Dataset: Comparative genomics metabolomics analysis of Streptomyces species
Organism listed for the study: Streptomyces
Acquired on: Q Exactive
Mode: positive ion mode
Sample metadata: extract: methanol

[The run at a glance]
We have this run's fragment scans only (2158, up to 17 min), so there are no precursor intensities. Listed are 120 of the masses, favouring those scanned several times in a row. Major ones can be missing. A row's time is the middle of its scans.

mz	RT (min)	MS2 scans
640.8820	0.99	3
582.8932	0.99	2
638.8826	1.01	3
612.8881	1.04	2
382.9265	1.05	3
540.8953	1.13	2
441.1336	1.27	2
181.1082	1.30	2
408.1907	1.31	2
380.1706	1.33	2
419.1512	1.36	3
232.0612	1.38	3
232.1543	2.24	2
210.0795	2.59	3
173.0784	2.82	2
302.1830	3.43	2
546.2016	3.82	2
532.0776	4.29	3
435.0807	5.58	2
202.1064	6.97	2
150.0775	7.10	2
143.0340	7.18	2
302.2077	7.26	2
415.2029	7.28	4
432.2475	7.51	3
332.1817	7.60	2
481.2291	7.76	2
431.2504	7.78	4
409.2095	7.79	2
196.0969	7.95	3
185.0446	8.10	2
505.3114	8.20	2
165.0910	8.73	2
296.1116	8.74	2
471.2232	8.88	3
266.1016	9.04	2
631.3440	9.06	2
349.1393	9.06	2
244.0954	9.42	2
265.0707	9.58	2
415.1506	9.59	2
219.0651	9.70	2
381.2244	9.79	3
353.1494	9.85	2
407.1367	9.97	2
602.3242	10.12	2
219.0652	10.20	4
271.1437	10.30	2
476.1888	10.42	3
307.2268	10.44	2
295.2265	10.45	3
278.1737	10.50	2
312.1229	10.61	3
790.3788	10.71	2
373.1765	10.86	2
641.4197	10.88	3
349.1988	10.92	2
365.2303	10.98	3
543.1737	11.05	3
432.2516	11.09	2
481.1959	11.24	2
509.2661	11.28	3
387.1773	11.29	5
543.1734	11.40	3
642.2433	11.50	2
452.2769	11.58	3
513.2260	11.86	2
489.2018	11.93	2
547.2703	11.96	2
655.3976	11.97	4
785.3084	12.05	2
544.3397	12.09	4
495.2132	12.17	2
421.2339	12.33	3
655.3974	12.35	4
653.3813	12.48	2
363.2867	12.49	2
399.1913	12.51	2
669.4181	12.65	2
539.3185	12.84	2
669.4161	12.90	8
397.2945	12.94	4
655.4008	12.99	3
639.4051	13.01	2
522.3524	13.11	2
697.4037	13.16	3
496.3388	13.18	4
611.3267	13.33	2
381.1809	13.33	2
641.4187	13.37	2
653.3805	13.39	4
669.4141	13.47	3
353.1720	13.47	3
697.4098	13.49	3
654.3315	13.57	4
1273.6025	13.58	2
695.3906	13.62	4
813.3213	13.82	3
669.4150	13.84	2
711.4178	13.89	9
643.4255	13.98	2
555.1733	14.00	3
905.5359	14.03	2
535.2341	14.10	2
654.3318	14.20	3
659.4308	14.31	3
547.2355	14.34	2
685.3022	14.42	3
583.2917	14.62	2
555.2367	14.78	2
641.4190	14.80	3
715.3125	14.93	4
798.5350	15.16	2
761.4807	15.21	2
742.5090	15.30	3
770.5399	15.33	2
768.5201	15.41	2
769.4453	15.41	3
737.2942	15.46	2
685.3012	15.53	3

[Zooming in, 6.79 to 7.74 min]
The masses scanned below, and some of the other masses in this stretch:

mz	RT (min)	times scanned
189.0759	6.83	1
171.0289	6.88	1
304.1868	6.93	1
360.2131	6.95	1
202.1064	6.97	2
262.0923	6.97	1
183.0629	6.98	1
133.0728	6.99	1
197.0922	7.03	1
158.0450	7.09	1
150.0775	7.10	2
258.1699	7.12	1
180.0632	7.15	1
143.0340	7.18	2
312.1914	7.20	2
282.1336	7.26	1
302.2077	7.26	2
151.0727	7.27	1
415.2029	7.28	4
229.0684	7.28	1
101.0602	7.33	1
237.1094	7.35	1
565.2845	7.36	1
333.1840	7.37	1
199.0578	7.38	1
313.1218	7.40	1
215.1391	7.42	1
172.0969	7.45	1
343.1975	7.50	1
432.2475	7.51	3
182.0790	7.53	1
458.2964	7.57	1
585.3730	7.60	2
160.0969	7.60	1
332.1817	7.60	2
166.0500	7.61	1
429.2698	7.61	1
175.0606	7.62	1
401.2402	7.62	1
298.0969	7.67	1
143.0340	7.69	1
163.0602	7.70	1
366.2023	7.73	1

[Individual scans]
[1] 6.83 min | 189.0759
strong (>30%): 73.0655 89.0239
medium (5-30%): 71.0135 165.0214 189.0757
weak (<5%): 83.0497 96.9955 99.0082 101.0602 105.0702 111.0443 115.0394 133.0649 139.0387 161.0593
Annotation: Composition C8H13O5+; not identified further.
Fragment ions:
  71.0135: C3H3O2+
  73.0655: C4H9O+
  89.0239: C3H5O3+
  139.0387: C7H7O3+
  189.0757: C8H13O5+ (precursor)

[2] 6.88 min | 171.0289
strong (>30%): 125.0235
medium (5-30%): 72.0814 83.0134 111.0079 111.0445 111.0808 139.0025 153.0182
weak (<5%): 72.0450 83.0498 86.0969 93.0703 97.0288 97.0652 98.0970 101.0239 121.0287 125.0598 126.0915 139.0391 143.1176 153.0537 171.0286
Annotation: Composition C7H7O5+; not identified further.
Fragment ions:
  83.0134: C4H3O2+ (C3H4O3 lost)
  97.0288: C5H5O2+ (C2H2O3 lost)
  111.0079: C5H3O3+ (C2H4O2 lost)
  125.0235: C6H5O3+ (CH2O2 lost)
  153.0182: C7H5O4+ (H2O lost)
  171.0286: C7H7O5+ (precursor)

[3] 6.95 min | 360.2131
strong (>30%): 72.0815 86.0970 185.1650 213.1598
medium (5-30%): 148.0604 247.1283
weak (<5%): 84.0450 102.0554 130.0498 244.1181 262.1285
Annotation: Tentatively Ile-Val-Glu, CCC(C)C(N)C(=O)NC(C(=O)NC(CCC(=O)O)C(=O)O)C(C)C or a related isomer (C16H29N3O6, [M+H]+).
Fragment ions:
  72.0815: C4H10N+
  86.0970: C5H12N+
  148.0604: C5H10NO4+
  185.1650: C10H21N2O+
  213.1598: C11H21N2O2+
  262.1285: C11H20NO6+ (C5H10N2 lost)
Possible structures for C16H29N3O6 [M+H]+ (probability):
  Ile-Val-Glu, CCC(C)C(N)C(=O)NC(C(=O)NC(CCC(=O)O)C(=O)O)C(C)C, p=0.29
  Leu-Val-Glu, CC(C)CC(N)C(=O)NC(C(=O)NC(CCC(=O)O)C(=O)O)C(C)C, p=0.06
  Val-Ile-Glu, CCC(C)C(NC(=O)C(N)C(C)C)C(=O)NC(CCC(=O)O)C(=O)O, p=0.04
  not listed, p=0.61

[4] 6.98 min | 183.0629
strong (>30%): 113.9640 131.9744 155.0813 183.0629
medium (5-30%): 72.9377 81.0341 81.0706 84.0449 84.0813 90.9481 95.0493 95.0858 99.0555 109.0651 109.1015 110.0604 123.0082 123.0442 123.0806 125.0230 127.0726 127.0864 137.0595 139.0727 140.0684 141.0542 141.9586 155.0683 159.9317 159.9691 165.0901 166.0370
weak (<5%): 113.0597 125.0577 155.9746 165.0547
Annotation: Best ion formula, uncertain: C7H12NaO4+. Another ion of the same compound would help confirm this.

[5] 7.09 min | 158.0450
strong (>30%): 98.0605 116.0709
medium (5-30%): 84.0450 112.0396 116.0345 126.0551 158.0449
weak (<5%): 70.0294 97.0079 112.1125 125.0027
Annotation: Composition C6H8NO4+; not identified further.
Fragment ions:
  84.0450: C4H6NO+ (C2H2O3 lost)
  112.0396: C5H6NO2+ (CH2O2 lost)
  116.0345: C4H6NO3+ (C2H2O lost)
  158.0449: C6H8NO4+ (precursor)
Possible structures (probability):
  3-hydroxy-2-(2-oxopropanoylamino)propanoic acid, CC(=O)C(=O)NC(CO)C(=O)O as [M+H-H2O]+, p=0.08
  2-(ethynylamino)butanedioic acid, C#CNC(CC(=O)O)C(=O)O as [M+H]+, p=0.08
  Clavam-2-carboxylate, O=C(O)C1CN2C(=O)CC2O1 as [M+H]+, p=0.04
  not listed, p=0.80

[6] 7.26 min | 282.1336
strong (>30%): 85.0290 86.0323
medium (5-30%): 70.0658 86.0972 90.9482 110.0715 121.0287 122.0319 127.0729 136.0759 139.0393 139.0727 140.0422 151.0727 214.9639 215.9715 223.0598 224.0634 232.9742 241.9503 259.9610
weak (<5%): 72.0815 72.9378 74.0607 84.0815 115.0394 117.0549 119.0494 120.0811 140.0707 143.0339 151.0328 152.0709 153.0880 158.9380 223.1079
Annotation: Ion C14H20NO5+, likely [M+H]+ of C14H19NO5; structure open. Some main peaks are unassigned, so the spectrum may be mixed.

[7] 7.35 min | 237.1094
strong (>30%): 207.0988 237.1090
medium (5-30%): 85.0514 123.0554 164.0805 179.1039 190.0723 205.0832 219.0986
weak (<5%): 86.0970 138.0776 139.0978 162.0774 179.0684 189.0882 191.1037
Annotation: Mass differences fit H2O to 219.0986, CH2O to 207.0988.

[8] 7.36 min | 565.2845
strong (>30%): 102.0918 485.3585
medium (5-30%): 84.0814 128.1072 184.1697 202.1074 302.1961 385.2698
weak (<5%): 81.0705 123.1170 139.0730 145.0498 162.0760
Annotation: Small ions: 128.1072 C7H14NO+, 102.0918 C5H12NO+, 84.0814 C5H10N+.

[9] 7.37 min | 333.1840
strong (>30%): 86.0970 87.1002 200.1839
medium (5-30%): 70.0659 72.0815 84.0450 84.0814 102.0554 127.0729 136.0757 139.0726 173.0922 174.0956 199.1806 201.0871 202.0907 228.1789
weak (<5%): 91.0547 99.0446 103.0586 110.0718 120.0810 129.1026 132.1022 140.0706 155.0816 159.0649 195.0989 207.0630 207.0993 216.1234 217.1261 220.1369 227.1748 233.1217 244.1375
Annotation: Ion C15H29N2O4S+, likely [M+H]+ of C15H28N2O4S; structure open.
Fragment ions:
  70.0659: C4H8N+
  72.0815: C4H10N+
  84.0450: C4H6NO+
  84.0814: C5H10N+
  86.0970: C5H12N+
  102.0554: C4H8NO2+
  136.0757: C8H10NO+
  139.0726: C3H11N2O4+
  140.0706: C7H10NO2+
  173.0922: C7H13N2O3+
  174.0956: C8H16NOS+
  199.1806: C11H23N2O+
  201.0871: C8H13N2O4+
  202.0907: C9H16NO2S+
  228.1789: C13H26NS+

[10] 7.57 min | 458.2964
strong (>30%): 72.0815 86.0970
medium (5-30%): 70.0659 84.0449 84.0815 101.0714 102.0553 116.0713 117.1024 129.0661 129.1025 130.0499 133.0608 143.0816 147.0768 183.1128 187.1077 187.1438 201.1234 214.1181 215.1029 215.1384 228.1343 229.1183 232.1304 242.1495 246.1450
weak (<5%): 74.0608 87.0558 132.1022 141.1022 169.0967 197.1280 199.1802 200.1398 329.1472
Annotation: Ion C21H40N5O6+, likely [M+H]+ of C21H39N5O6; structure open.
Fragment ions:
  70.0659: C4H8N+
  72.0815: C4H10N+
  74.0608: C3H8NO+
  84.0449: C4H6NO+
  84.0815: C5H10N+
  86.0970: C5H12N+
  87.0558: C3H7N2O+
  101.0714: C4H9N2O+
  102.0553: C4H8NO2+
  116.0713: C5H10NO2+
  117.1024: C5H13N2O+
  129.0661: C5H9N2O2+
  129.1025: C6H13N2O+
  130.0499: C5H8NO3+
  132.1022: C6H14NO2+
  133.0608: C4H9N2O3+
  141.1022: C7H13N2O+
  143.0816: C6H11N2O2+
  147.0768: C5H11N2O3+
  169.0967: C8H13N2O2+
  183.1128: C9H15N2O2+
  187.1077: C8H15N2O3+
  187.1438: C9H19N2O2+
  199.1802: C11H23N2O+
  200.1398: C9H18N3O2+
  201.1234: C9H17N2O3+
  215.1029: C9H15N2O4+
  228.1343: C10H18N3O3+
  229.1183: C10H17N2O4+
  232.1304: C9H18N3O4+
  246.1450: C10H20N3O4+
  329.1472: C13H21N4O6+

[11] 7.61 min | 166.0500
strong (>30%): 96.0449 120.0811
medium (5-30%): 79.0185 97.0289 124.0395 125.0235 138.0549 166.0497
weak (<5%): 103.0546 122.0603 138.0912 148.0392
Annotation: Composition C8H8NO3+; not identified further.
Fragment ions:
  79.0185: C5H3O+ (C3H5NO2 lost)
  96.0449: C5H6NO+ (C3H2O2 lost)
  97.0289: C5H5O2+ (C3H3NO lost)
  124.0395: C6H6NO2+ (C2H2O lost)
  125.0235: C6H5O3+ (C2H3N lost)
  138.0549: C7H8NO2+ (CO lost)
  148.0392: C8H6NO2+ (H2O lost)
  166.0497: C8H8NO3+ (precursor)

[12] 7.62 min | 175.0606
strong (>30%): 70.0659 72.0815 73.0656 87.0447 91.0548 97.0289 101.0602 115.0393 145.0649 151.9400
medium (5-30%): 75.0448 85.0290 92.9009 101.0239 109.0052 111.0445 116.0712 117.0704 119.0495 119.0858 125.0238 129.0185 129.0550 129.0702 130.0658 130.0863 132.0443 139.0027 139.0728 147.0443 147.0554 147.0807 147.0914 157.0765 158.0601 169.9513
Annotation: Mass differences fit CH2O2 to 129.0550, C2H4O2 to 115.0393, CH2O2 + H2O to 111.0445, C2H2O3 to 101.0602. Small ions: 147.0554 C8H7N2O+, 132.0443 C8H6NO+, 129.0550 C6H9O3+, 129.0185 C5H5O4+, 115.0393 C5H7O3+, 111.0445 C6H7O2+, 101.0602 C5H9O2+, 101.0239 C4H5O3+, 97.0289 C5H5O2+, 87.0447 C4H7O2+, 85.0290 C4H5O2+.

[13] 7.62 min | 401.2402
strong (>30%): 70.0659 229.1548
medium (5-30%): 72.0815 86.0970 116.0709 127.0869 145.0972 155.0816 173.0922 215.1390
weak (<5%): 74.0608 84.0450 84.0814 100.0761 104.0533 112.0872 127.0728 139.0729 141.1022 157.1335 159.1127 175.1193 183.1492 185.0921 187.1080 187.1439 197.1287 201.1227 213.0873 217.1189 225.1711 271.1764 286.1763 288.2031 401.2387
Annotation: Ion C18H33N4O6+, likely [M+H]+ of C18H32N4O6; structure open.
Fragment ions:
  70.0659: C4H8N+
  72.0815: C4H10N+
  74.0608: C3H8NO+
  86.0970: C5H12N+
  112.0872: C5H10N3+
  116.0709: C5H10NO2+
  127.0869: C6H11N2O+
  145.0972: C6H13N2O2+
  155.0816: C7H11N2O2+
  173.0922: C7H13N2O3+
  175.1193: C6H15N4O2+
  183.1492: C10H19N2O+
  187.1080: C8H15N2O3+
  215.1390: C10H19N2O3+
  229.1548: C11H21N2O3+
  401.2387: C18H33N4O6+ (precursor)

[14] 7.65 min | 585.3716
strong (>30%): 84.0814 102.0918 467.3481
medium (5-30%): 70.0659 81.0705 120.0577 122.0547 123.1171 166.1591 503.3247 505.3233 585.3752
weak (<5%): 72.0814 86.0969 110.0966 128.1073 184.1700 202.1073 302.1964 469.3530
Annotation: Small ions: 166.1591 C11H20N+, 123.1171 C9H15+, 102.0918 C5H12NO+, 84.0814 C5H10N+, 81.0705 C6H9+. Possible markers: 84.0814 (lysine or pipecolate immonium).

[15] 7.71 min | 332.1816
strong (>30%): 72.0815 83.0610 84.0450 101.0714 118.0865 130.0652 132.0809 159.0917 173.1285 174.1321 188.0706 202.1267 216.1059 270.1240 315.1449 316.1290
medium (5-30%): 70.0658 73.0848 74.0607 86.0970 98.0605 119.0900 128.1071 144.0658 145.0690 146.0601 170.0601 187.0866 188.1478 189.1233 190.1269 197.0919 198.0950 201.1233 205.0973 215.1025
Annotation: Ion C14H26N3O6+, likely [M+H]+ of C14H25N3O6; structure open. A better scan would help confirm this.
Fragment ions:
  70.0658: C4H8N+
  72.0815: C4H10N+
  74.0607: C3H8NO+
  83.0610: C4H7N2+
  84.0450: C4H6NO+
  86.0970: C5H12N+
  98.0605: C5H8NO+
  101.0714: C4H9N2O+
  118.0865: C5H12NO2+
  128.1071: C7H14NO+
  130.0652: C9H8N+
  132.0809: C9H10N+
  144.0658: C6H10NO3+
  146.0601: C9H8NO+
  159.0917: C10H11N2+
  170.0601: C11H8NO+
  173.1285: C8H17N2O2+
  187.0866: C11H11N2O+
  188.0706: C11H10NO2+
  189.1233: C8H17N2O3+
  197.0919: C9H13N2O3+
  201.1233: C9H17N2O3+
  205.0973: C11H13N2O2+
  215.1025: C9H15N2O4+

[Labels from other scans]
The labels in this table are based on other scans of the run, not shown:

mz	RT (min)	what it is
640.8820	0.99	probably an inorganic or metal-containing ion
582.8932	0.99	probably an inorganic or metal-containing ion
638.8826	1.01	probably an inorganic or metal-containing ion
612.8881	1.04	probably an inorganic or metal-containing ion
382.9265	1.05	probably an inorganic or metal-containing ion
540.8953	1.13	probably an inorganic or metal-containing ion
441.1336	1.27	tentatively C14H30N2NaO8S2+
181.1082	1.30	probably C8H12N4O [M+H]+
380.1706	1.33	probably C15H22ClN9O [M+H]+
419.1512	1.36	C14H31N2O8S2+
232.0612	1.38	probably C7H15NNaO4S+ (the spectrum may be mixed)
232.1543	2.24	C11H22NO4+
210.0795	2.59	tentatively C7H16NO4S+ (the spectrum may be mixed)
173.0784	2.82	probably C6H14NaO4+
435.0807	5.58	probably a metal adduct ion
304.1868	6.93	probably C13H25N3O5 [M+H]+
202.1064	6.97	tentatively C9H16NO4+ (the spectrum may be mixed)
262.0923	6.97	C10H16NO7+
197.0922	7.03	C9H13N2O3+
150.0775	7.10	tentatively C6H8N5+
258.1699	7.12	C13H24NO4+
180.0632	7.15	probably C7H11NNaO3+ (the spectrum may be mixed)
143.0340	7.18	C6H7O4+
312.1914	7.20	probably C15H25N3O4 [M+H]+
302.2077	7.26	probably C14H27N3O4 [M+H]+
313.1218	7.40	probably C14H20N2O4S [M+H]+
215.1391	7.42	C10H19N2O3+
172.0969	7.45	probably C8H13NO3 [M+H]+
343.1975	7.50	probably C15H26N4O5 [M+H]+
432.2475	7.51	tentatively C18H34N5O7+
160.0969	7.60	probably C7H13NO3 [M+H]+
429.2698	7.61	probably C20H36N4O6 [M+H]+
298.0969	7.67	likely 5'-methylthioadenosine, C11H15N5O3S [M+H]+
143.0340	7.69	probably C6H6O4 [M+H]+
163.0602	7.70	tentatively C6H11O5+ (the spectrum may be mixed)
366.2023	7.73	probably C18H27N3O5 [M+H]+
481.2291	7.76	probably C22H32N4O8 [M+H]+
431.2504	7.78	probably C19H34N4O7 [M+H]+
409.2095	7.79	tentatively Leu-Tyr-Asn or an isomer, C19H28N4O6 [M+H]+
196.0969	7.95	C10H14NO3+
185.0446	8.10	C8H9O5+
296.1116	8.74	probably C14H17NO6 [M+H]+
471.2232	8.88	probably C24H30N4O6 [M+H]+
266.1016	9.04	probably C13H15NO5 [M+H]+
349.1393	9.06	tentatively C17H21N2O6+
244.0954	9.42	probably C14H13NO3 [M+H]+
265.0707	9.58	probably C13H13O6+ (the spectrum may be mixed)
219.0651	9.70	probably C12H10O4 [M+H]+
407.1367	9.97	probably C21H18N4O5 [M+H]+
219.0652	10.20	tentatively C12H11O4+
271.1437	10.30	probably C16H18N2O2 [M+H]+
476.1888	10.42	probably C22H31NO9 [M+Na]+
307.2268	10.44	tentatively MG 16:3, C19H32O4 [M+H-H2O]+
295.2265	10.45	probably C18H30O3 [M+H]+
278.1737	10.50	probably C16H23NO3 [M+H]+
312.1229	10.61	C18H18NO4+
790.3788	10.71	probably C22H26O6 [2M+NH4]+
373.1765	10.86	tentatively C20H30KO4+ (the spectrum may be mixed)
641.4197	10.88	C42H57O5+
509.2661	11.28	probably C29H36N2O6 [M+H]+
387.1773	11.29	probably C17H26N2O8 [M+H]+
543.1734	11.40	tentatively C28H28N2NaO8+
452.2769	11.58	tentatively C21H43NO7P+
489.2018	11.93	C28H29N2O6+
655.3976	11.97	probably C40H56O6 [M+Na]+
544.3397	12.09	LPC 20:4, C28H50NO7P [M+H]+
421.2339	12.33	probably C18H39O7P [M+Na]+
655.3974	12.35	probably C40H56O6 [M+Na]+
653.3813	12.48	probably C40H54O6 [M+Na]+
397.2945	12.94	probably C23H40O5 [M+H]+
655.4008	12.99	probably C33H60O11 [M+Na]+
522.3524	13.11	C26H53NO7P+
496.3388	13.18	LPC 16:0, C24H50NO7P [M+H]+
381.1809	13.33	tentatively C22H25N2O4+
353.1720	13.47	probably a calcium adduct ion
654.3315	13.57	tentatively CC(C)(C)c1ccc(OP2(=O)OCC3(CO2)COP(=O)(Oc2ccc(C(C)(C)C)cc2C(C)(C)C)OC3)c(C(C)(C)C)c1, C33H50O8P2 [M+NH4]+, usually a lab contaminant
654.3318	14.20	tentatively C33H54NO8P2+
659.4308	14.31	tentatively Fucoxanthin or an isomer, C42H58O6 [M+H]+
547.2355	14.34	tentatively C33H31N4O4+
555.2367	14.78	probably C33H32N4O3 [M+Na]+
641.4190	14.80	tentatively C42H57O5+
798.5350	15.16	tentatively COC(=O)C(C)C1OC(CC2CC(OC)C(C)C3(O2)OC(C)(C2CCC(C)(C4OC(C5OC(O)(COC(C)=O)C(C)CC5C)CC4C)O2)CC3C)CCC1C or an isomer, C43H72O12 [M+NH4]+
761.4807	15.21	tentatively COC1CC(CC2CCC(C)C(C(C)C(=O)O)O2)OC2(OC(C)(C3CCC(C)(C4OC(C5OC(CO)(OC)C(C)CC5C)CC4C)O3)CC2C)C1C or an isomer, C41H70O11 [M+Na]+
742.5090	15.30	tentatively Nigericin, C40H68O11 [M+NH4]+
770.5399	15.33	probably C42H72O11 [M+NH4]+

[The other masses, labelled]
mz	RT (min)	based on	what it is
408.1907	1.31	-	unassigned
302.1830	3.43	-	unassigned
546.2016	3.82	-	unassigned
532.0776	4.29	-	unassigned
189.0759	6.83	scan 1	C8H13O5+
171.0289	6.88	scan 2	C7H7O5+
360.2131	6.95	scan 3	tentatively Ile-Val-Glu or an isomer, C16H29N3O6 [M+H]+
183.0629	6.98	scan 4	tentatively C7H12NaO4+
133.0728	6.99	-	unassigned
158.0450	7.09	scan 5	C6H8NO4+
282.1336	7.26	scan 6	probably C14H19NO5 [M+H]+ (the spectrum may be mixed)
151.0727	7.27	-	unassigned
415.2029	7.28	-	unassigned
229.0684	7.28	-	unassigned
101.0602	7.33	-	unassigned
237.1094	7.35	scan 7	unassigned
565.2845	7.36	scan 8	unassigned
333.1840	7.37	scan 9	probably C15H28N2O4S [M+H]+
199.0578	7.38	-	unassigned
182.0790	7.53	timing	probably [M+Na]+ of the molecule that gives 160.0969 (C7H13NO3)
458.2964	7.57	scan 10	probably C21H39N5O6 [M+H]+
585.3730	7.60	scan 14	unassigned
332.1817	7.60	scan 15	probably C14H25N3O6 [M+H]+
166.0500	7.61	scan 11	C8H8NO3+
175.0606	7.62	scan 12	unassigned
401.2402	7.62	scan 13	probably C18H32N4O6 [M+H]+
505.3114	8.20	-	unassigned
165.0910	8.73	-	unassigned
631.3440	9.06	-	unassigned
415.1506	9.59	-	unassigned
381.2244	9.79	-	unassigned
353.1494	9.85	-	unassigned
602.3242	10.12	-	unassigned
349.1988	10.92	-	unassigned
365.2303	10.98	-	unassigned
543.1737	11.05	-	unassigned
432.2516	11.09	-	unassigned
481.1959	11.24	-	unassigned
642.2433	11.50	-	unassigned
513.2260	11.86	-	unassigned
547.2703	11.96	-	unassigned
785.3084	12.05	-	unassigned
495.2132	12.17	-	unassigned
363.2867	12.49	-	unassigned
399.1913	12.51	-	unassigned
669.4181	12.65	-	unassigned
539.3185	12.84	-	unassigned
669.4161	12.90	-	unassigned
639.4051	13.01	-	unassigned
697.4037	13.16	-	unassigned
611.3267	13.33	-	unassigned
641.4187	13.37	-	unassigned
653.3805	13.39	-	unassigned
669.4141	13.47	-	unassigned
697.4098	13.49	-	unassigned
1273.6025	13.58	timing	probably [2M+H]+ of the molecule that gives 654.3315 (C33H50O8P2), usually a lab contaminant
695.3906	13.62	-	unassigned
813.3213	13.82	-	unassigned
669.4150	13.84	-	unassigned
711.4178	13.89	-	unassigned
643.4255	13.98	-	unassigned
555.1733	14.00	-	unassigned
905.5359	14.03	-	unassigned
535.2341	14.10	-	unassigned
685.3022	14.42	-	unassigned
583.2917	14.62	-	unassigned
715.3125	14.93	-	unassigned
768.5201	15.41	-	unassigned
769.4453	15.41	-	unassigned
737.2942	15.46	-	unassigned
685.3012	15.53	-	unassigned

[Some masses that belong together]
- At 7.60 min, 2 masses probably come from one molecule, C7H13NO3: 160.0969 [M+H]+ and 182.0790 [M+Na]+.
- At 13.57 min, 2 masses probably come from one molecule, tentatively CC(C)(C)c1ccc(OP2(=O)OCC3(CO2)COP(=O)(Oc2ccc(C(C)(C)C)cc2C(C)(C)C)OC3)c(C(C)(C)C)c1 (C33H50O8P2), usually a lab contaminant: 654.3315 [M+NH4]+ and 1273.6025 [2M+H]+.